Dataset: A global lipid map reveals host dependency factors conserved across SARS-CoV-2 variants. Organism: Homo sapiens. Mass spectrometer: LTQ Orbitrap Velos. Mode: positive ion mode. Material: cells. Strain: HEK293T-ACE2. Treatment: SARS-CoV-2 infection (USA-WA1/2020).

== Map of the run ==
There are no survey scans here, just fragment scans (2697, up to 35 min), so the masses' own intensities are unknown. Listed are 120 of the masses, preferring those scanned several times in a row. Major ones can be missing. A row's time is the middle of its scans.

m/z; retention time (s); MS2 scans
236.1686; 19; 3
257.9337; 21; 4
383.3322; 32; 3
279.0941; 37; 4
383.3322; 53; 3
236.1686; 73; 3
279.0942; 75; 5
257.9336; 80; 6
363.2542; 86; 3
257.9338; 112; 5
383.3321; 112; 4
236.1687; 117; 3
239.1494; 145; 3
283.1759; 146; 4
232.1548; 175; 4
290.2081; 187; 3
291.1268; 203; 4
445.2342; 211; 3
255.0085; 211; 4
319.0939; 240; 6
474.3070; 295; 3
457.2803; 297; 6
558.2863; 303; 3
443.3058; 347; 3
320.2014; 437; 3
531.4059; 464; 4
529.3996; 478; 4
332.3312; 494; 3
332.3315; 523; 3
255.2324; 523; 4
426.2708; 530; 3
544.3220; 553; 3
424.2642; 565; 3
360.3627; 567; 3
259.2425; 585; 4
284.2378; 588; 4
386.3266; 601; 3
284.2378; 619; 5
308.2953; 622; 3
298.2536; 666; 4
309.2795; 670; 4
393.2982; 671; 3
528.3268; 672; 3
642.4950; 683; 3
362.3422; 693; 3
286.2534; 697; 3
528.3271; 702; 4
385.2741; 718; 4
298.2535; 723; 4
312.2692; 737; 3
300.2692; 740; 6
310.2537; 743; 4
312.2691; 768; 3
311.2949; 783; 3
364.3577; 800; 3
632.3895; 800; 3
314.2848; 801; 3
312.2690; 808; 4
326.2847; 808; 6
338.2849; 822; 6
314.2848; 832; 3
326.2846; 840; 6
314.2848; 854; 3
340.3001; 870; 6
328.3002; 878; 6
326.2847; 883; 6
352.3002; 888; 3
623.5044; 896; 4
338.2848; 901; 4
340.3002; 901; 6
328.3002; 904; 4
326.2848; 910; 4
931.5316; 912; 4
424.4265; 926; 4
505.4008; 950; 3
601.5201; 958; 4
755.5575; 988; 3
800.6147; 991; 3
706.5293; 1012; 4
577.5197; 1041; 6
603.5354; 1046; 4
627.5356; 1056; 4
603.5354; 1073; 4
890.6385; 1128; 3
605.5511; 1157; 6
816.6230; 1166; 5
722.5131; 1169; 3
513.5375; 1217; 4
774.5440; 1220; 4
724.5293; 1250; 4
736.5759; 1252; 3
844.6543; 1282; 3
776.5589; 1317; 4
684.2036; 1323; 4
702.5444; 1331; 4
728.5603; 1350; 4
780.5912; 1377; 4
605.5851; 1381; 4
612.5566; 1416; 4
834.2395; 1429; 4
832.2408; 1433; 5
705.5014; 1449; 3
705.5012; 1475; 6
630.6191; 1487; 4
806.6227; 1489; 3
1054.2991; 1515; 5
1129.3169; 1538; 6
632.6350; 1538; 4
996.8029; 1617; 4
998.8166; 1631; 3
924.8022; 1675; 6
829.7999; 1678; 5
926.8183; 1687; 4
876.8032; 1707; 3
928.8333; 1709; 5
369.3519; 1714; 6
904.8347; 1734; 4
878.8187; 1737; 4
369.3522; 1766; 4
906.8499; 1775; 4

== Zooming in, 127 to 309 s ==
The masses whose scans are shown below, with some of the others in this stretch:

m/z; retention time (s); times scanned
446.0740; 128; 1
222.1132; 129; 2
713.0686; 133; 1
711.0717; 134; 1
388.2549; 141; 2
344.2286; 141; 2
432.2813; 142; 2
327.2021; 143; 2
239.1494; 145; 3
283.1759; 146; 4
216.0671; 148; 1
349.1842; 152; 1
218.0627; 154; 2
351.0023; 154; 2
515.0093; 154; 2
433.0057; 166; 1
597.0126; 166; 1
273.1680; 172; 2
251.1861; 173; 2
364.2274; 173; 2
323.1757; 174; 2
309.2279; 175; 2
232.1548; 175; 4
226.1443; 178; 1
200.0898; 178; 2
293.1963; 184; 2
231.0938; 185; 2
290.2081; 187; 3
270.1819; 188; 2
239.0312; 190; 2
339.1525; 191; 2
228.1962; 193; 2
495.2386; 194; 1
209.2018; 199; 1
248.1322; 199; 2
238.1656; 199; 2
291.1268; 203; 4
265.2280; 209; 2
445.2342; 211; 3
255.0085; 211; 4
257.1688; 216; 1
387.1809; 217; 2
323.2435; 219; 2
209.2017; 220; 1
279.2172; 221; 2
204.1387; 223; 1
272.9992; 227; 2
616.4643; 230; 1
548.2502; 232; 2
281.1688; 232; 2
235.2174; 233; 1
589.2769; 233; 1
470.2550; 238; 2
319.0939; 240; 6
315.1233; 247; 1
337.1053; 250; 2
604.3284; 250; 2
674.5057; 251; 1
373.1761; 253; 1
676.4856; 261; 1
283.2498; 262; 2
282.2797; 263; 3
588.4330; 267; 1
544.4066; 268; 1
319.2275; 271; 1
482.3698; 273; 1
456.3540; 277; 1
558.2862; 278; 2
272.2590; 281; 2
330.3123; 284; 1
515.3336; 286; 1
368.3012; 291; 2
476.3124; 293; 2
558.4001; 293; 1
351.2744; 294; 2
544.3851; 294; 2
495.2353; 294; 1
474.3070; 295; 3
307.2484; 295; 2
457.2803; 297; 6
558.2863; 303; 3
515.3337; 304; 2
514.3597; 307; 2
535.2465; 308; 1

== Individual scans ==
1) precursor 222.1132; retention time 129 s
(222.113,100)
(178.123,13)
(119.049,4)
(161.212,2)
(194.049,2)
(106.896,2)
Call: Tentative composition C12H16NO3+.
Chance of each structure for C12H15NO3 [M+H]+: benzyl 3-hydroxypyrrolidine-1-carboxylate, O=C(OCc1ccccc1)N1CCC(O)C1: 0.12; other: 0.88
Annotated peaks: m/z 119.049 C8H7O+; m/z 178.123 C11H16NO+ (loss of CO2); m/z 222.113 C12H16NO3+ precursor

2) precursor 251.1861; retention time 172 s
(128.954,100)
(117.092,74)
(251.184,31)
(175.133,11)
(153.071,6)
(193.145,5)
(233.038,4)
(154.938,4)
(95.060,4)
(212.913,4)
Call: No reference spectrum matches. No formula scored well. Fragments with one fitting formula: 117.092 C6H13O2+.

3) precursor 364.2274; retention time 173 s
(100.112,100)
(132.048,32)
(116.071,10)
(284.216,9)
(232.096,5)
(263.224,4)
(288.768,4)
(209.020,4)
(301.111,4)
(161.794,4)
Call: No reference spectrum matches. No formula scored well. Fragments with one fitting formula: 116.071 C5H10NO2+, 100.112 C6H14N+.

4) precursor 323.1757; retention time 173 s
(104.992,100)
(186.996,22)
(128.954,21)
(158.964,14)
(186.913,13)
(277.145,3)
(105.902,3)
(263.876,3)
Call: Tentative composition C20H23N2O2+. This scan alone may not settle the call. Much of the strong signal is not assigned to this ion.

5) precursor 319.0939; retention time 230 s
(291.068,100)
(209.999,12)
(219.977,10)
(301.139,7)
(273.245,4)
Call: Tentative composition C16H19N2OS2+. This scan alone may not settle the call. Much of the strong signal is not assigned to this ion.

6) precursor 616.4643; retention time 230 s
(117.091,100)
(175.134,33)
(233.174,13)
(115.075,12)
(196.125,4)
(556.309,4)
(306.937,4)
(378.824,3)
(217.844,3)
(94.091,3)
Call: [M+NH4]+ of C30H62O11; a weak lead is PPG (10), CC(O)COC(C)COC(C)COC(C)COC(C)COC(C)COC(C)COC(C)COC(C)COC(C)CO or something close to it. Class: Organooxygen compounds. This scan alone may not settle the call.
Chance of each structure for C30H62O11 [M+NH4]+: PPG (10), CC(O)COC(C)COC(C)COC(C)COC(C)COC(C)COC(C)COC(C)COC(C)COC(C)CO: 0.25; other: 0.75
Annotated peaks: m/z 115.075 C6H11O2+; m/z 117.091 C6H13O2+; m/z 175.134 C9H19O3+

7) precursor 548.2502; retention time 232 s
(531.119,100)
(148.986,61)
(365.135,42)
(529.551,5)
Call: The ion is C28H38NO10+. This scan alone may not settle the call. Much of the strong signal is not assigned to this ion.

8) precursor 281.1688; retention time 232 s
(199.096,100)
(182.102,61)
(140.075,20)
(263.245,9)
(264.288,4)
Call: Tentative composition C15H25N2OS+. This scan alone may not settle the call. Much of the strong signal is not assigned to this ion.

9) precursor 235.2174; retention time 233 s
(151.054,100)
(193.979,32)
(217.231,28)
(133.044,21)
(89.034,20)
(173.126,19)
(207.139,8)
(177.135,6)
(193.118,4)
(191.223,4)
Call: Tentative composition C15H27N2+. This scan alone may not settle the call. Much of the strong signal is not assigned to this ion.

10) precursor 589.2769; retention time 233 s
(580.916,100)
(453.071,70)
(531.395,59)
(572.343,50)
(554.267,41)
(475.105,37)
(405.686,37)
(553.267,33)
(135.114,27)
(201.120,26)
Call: The ion is C30H41N2O10+. This ion alone may not settle the call. Much of the strong signal is not assigned to this ion.

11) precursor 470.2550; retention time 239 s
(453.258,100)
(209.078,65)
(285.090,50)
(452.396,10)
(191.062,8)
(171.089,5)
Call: Tentative composition C27H36NO6+. This scan alone may not settle the call. Much of the strong signal is not assigned to this ion.

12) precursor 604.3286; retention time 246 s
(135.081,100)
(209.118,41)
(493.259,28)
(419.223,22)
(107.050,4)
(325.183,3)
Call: Likely CC(C)(c1ccc(O)cc1)c1ccc(OCC(O)COc2ccc(C(C)(C)c3ccc(OCC(O)CO)cc3)cc2)cc1 (C36H42O7, [M+NH4]+). Class: Benzene and substituted derivatives.
Chance of each structure for C36H42O7 [M+NH4]+: CC(C)(c1ccc(O)cc1)c1ccc(OCC(O)COc2ccc(C(C)(C)c3ccc(OCC(O)CO)cc3)cc2)cc1: 0.75; CC(C)(c1ccc(OCC(O)CO)cc1)c1ccc(Oc2ccc(C(C)(C)c3ccc(OCC(O)CO)cc3)cc2)cc1: 0.04; other: 0.21
Annotated peaks: m/z 107.050 C7H7O+; m/z 135.081 C9H11O+; m/z 209.118 C12H17O3+; m/z 419.223 C27H31O4+; m/z 493.259 C30H37O6+

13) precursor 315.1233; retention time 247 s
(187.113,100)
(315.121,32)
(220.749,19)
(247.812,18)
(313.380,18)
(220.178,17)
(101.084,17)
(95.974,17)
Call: Tentative composition C18H19O5+.

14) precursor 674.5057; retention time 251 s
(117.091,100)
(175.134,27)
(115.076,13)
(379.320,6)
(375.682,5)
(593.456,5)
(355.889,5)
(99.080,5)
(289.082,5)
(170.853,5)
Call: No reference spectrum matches. No formula scored well. Fragments with one fitting formula: 117.091 C6H13O2+, 115.076 C6H11O2+.

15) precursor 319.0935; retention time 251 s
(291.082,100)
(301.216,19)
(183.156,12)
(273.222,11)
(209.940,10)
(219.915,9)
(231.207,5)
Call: Tentative composition C16H19N2OS2+. This scan alone may not settle the call. Much of the strong signal is not assigned to this ion.

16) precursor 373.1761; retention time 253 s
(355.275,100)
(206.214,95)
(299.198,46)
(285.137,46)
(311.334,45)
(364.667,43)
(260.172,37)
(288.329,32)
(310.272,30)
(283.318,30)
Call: Tentative composition C20H25N2O5+. This scan alone may not settle the call. Much of the strong signal is not assigned to this ion.

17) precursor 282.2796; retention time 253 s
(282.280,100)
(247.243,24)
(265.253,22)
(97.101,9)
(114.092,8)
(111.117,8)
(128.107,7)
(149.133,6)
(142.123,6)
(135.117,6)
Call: A weak lead: FA 18:1 amide, C18H35NO, [M+H]+.
Annotated peaks: m/z 97.101 C7H13+; m/z 111.117 C8H15+; m/z 114.092 C6H12NO+; m/z 128.107 C7H14NO+; m/z 135.117 C10H15+; m/z 142.123 C8H16NO+; m/z 149.133 C11H17+; m/z 247.243 C18H31+ (loss of H2O + NH3); m/z 265.253 C18H33O+ (loss of NH3); m/z 282.280 C18H36NO+ precursor

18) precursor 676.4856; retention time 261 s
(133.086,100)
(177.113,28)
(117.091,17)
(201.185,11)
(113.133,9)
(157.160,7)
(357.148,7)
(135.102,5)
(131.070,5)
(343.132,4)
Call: Tentatively CCCCCCCCOCCOCCOCCOCCOCCOCCOCCOCCOCCOCCOCCOCCO (C32H66O13, [M+NH4]+). Class: Organooxygen compounds.
Chance of each structure for C32H66O13 [M+NH4]+: CCCCCCCCOCCOCCOCCOCCOCCOCCOCCOCCOCCOCCOCCOCCO: 0.61; other: 0.39
Annotated peaks: m/z 113.133 C8H17+; m/z 117.091 C6H13O2+; m/z 131.070 C6H11O3+; m/z 133.086 C6H13O3+; m/z 135.102 C6H15O3+; m/z 157.160 C10H21O+; m/z 177.113 C8H17O4+; m/z 201.185 C12H25O2+

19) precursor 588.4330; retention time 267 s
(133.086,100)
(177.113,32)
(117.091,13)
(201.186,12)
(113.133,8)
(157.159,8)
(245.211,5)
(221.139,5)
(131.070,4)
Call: Tentatively CCCCCCCCOCCOCCOCCOCCOCCOCCOCCOCCOCCOCCO (C28H58O11, [M+NH4]+). Class: Organooxygen compounds.
Chance of each structure for C28H58O11 [M+NH4]+: CCCCCCCCOCCOCCOCCOCCOCCOCCOCCOCCOCCOCCO: 0.60; CCCCC(CC)COCCOCCOCCOCCOCCOCCOCCOCCOCCOCCO: 0.05; other: 0.35
Annotated peaks: m/z 113.133 C8H17+; m/z 117.091 C6H13O2+; m/z 131.070 C6H11O3+; m/z 133.086 C6H13O3+; m/z 157.159 C10H21O+; m/z 177.113 C8H17O4+; m/z 201.186 C12H25O2+; m/z 221.139 C10H21O5+; m/z 245.211 C14H29O3+

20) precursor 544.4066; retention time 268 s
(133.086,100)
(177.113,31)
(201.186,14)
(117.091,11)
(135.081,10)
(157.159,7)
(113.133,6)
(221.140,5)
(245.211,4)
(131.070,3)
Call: Tentatively CCCCCCCCOCCOCCOCCOCCOCCOCCOCCOCCOCCO (C26H54O10, [M+NH4]+). Class: Organooxygen compounds.
Chance of each structure for C26H54O10 [M+NH4]+: CCCCCCCCOCCOCCOCCOCCOCCOCCOCCOCCOCCO: 0.55; CCCCC(CC)COCCOCCOCCOCCOCCOCCOCCOCCOCCO: 0.06; other: 0.39
Annotated peaks: m/z 113.133 C8H17+; m/z 117.091 C6H13O2+; m/z 133.086 C6H13O3+; m/z 135.081 C9H11O+; m/z 157.159 C10H21O+; m/z 177.113 C8H17O4+; m/z 201.186 C12H25O2+

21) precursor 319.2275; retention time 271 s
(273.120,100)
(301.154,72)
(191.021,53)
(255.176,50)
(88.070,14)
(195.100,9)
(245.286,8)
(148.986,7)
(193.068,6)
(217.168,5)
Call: Tentative composition C20H31O3+. Much of the strong signal is not assigned to this ion.

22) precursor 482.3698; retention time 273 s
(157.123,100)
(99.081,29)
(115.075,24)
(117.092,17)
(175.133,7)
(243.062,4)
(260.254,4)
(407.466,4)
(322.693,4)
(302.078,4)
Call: Ion C24H52NO8+, likely [M+NH4]+ of C24H48O8; structure open.
Chance of each structure for C24H48O8 [M+NH4]+: C=CCOCC(C)OCC(C)OCC(C)OCC(C)OCC(C)OCC(C)OCC(C)O (in silico): 0.18; C=CCOC(C)COC(C)COC(C)COC(C)COC(C)COC(C)COC(C)CO (in silico): 0.03; other: 0.79
Annotated peaks: m/z 99.081 C6H11O+; m/z 115.075 C6H11O2+; m/z 117.092 C6H13O2+; m/z 157.123 C9H17O2+; m/z 175.133 C9H19O3+

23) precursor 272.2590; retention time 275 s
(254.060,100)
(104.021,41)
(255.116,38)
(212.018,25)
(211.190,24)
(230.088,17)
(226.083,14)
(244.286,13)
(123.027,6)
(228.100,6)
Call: Tentative composition C16H34NO2+. Much of the strong signal is not assigned to this ion.

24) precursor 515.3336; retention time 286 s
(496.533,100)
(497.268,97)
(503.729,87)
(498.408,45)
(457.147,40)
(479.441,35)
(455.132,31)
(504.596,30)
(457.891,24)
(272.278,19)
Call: The ion is C26H47N2O8+. This ion alone may not settle the call. Much of the strong signal is not assigned to this ion.

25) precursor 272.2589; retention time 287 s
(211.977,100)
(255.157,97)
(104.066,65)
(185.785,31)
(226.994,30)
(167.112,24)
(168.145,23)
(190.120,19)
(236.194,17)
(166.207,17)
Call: Tentative composition C16H34NO2+. Much of the strong signal is not assigned to this ion.

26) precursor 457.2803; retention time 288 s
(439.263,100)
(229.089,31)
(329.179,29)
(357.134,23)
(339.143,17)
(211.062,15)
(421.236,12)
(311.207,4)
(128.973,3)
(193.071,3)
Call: Tentative composition C24H41O8+. This scan alone may not settle the call. Much of the strong signal is not assigned to this ion.

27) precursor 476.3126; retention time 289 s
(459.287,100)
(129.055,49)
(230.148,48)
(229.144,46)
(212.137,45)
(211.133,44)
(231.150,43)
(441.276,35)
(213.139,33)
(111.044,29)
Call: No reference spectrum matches. No formula scored well. Precursor loses NH3 to 459.287, H2O + NH3 to 441.276. Fragments with one fitting formula: 129.055 C6H9O3+, 111.044 C6H7O2+.

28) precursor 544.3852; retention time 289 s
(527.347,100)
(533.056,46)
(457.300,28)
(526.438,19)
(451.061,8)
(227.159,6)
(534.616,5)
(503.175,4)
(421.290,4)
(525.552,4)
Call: Tentative composition C29H54NO8+. This scan alone may not settle the call.

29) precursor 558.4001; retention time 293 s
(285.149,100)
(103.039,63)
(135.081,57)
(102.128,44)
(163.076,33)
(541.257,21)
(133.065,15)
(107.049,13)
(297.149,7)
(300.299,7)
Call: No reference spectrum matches. Candidate ion formulas, none certain: C30H56NO8+, score 0.43. Fragments with one fitting formula: 135.081 C9H11O+, 107.049 C7H7O+, 103.039 C4H7O3+, 102.128 C6H16N+.

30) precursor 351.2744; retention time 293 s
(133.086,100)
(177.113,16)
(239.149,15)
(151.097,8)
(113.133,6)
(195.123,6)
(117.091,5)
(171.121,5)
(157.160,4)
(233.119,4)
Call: Tentatively 3,6,9,12,15-Pentaoxatricosan-1-ol, CCCCCCCCOCCOCCOCCOCCOCCO (C18H38O6, [M+H]+). Class: Organooxygen compounds.
Chance of each structure for C18H38O6 [M+H]+: 3,6,9,12,15-Pentaoxatricosan-1-ol, CCCCCCCCOCCOCCOCCOCCOCCO: 0.70; other: 0.30
Annotated peaks: m/z 113.133 C8H17+; m/z 117.091 C6H13O2+; m/z 133.086 C6H13O3+; m/z 151.097 C6H15O4+; m/z 177.113 C8H17O4+; m/z 195.123 C8H19O5+; m/z 239.149 C10H23O6+

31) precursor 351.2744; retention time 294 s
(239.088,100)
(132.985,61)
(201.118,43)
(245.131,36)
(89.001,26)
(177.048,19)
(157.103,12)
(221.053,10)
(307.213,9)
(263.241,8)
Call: The ion is C18H39O6+. This scan alone may not settle the call. Much of the strong signal is not assigned to this ion.

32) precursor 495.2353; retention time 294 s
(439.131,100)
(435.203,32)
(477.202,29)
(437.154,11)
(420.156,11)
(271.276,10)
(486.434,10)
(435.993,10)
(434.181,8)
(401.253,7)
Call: Tentative composition C24H40KO8+. This ion alone may not settle the call. Much of the strong signal is not assigned to this ion.

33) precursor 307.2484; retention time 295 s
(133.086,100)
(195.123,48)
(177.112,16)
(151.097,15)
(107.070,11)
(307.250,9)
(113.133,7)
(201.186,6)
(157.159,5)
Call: Likely CCCCCCCCOCCOCCOCCOCCO (C16H34O5, [M+H]+). Class: Organooxygen compounds.
Chance of each structure for C16H34O5 [M+H]+: CCCCCCCCOCCOCCOCCOCCO: 0.82; other: 0.18
Annotated peaks: m/z 107.070 C4H11O3+; m/z 113.133 C8H17+; m/z 133.086 C6H13O3+; m/z 151.097 C6H15O4+; m/z 157.159 C10H21O+; m/z 177.112 C8H17O4+; m/z 195.123 C8H19O5+; m/z 201.186 C12H25O2+; m/z 307.250 C16H35O5+ precursor

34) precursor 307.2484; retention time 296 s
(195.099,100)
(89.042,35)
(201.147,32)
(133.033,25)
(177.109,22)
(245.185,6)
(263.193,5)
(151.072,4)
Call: The ion is C16H35O5+. This scan alone may not settle the call. Much of the strong signal is not assigned to this ion.

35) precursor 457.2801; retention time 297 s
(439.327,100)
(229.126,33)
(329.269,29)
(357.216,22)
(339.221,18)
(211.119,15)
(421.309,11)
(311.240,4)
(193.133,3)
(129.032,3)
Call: Tentative composition C24H41O8+. This scan alone may not settle the call. Much of the strong signal is not assigned to this ion.

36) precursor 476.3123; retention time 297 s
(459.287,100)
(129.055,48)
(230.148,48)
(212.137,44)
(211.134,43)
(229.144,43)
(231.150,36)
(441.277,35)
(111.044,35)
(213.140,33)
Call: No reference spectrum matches. No formula scored well. Precursor loses NH3 to 459.287. Fragments with one fitting formula: 129.055 C6H9O3+, 111.044 C6H7O2+.

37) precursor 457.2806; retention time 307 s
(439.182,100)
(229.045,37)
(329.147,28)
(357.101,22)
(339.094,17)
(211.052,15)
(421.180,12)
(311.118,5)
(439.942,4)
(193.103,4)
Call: Tentative composition C24H41O8+. This scan alone may not settle the call. Much of the strong signal is not assigned to this ion.

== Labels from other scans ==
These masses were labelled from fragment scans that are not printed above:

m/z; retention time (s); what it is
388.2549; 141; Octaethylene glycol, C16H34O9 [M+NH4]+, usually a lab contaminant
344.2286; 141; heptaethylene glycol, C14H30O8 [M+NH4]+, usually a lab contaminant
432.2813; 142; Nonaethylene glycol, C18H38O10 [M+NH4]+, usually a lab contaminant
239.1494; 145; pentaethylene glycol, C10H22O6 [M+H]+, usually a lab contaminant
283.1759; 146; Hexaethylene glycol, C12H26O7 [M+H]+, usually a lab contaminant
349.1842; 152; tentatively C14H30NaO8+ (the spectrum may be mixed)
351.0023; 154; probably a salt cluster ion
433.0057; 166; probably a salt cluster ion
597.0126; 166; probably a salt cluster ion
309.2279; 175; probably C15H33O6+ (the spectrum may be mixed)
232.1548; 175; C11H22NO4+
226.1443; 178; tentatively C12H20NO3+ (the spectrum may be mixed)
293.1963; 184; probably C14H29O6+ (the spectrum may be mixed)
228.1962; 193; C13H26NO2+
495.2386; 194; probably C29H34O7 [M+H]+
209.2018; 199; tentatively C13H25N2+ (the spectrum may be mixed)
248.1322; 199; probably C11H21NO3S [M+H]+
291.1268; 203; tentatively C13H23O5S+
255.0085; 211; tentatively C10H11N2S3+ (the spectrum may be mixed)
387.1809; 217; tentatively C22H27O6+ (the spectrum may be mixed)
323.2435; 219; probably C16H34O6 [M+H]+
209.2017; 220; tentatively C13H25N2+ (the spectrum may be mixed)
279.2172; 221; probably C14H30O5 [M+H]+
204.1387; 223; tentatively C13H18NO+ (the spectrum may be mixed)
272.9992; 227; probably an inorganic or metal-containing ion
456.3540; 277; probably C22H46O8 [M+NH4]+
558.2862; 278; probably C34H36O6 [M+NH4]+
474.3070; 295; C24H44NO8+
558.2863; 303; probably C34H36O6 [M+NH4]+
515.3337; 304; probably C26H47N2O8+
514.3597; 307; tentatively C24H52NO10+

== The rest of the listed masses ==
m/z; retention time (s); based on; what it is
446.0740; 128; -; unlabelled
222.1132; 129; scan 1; tentatively C12H16NO3+
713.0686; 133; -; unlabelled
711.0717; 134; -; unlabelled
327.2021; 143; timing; probably [M+H]+ of the molecule that gives 344.2286 (heptaethylene glycol), usually a lab contaminant
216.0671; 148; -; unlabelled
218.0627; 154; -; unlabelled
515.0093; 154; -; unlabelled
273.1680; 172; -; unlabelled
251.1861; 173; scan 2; unlabelled
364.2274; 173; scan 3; unlabelled
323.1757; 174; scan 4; tentatively C20H23N2O2+ (the spectrum may be mixed)
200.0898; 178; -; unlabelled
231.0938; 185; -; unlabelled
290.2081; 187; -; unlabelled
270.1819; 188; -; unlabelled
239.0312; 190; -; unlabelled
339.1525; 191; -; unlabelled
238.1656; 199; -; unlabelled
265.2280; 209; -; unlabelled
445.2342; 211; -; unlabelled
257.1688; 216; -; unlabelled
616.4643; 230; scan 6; tentatively PPG (10) or an isomer, C30H62O11 [M+NH4]+, usually a lab contaminant
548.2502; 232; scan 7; probably C28H38NO10+ (the spectrum may be mixed)
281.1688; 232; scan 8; tentatively C15H25N2OS+ (the spectrum may be mixed)
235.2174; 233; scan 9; tentatively C15H27N2+ (the spectrum may be mixed)
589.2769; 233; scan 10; probably C30H41N2O10+ (the spectrum may be mixed)
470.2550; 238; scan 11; tentatively C27H36NO6+ (the spectrum may be mixed)
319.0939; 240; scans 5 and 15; tentatively C16H19N2OS2+ (the spectrum may be mixed)
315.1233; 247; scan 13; tentatively C18H19O5+
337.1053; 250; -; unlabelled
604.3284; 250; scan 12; likely CC(C)(c1ccc(O)cc1)c1ccc(OCC(O)COc2ccc(C(C)(C)c3ccc(OCC(O)CO)cc3)cc2)cc1, C36H42O7 [M+NH4]+, usually a lab contaminant
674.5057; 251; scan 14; unlabelled
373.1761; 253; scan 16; tentatively C20H25N2O5+ (the spectrum may be mixed)
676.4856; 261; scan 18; tentatively CCCCCCCCOCCOCCOCCOCCOCCOCCOCCOCCOCCOCCOCCOCCO, C32H66O13 [M+NH4]+, usually a lab contaminant
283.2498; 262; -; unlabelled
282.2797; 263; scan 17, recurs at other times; tentatively FA 18:1 amide, C18H35NO [M+H]+, usually a lab contaminant (perhaps background, or a peak's tail)
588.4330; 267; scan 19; tentatively CCCCCCCCOCCOCCOCCOCCOCCOCCOCCOCCOCCOCCO, C28H58O11 [M+NH4]+, usually a lab contaminant
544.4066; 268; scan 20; tentatively CCCCCCCCOCCOCCOCCOCCOCCOCCOCCOCCOCCO, C26H54O10 [M+NH4]+, usually a lab contaminant
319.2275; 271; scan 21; tentatively C20H31O3+ (the spectrum may be mixed)
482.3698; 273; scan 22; probably C24H48O8 [M+NH4]+
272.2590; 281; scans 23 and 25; tentatively C16H34NO2+ (the spectrum may be mixed)
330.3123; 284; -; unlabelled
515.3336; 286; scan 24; probably C26H47N2O8+ (the spectrum may be mixed)
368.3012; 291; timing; probably [M+NH4]+ of the molecule that gives 351.2744 (tentatively 3,6,9,12,15-Pentaoxatricosan-1-ol), usually a lab contaminant
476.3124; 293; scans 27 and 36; unlabelled
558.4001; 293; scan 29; unlabelled
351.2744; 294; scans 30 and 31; tentatively 3,6,9,12,15-Pentaoxatricosan-1-ol, C18H38O6 [M+H]+, usually a lab contaminant
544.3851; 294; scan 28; tentatively C29H54NO8+
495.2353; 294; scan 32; tentatively C24H40KO8+ (the spectrum may be mixed)
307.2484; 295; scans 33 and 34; likely CCCCCCCCOCCOCCOCCOCCO, C16H34O5 [M+H]+, usually a lab contaminant
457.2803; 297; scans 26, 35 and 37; tentatively C24H41O8+ (the spectrum may be mixed)
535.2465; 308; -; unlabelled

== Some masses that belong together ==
- At 141 s, 2 masses probably come from one molecule, heptaethylene glycol (C14H30O8), usually a lab contaminant: 344.2286 [M+NH4]+ and 327.2021 [M+H]+.
- At 294 s, 2 masses probably come from one molecule, tentatively 3,6,9,12,15-Pentaoxatricosan-1-ol (C18H38O6), usually a lab contaminant: 351.2744 [M+H]+ and 368.3012 [M+NH4]+.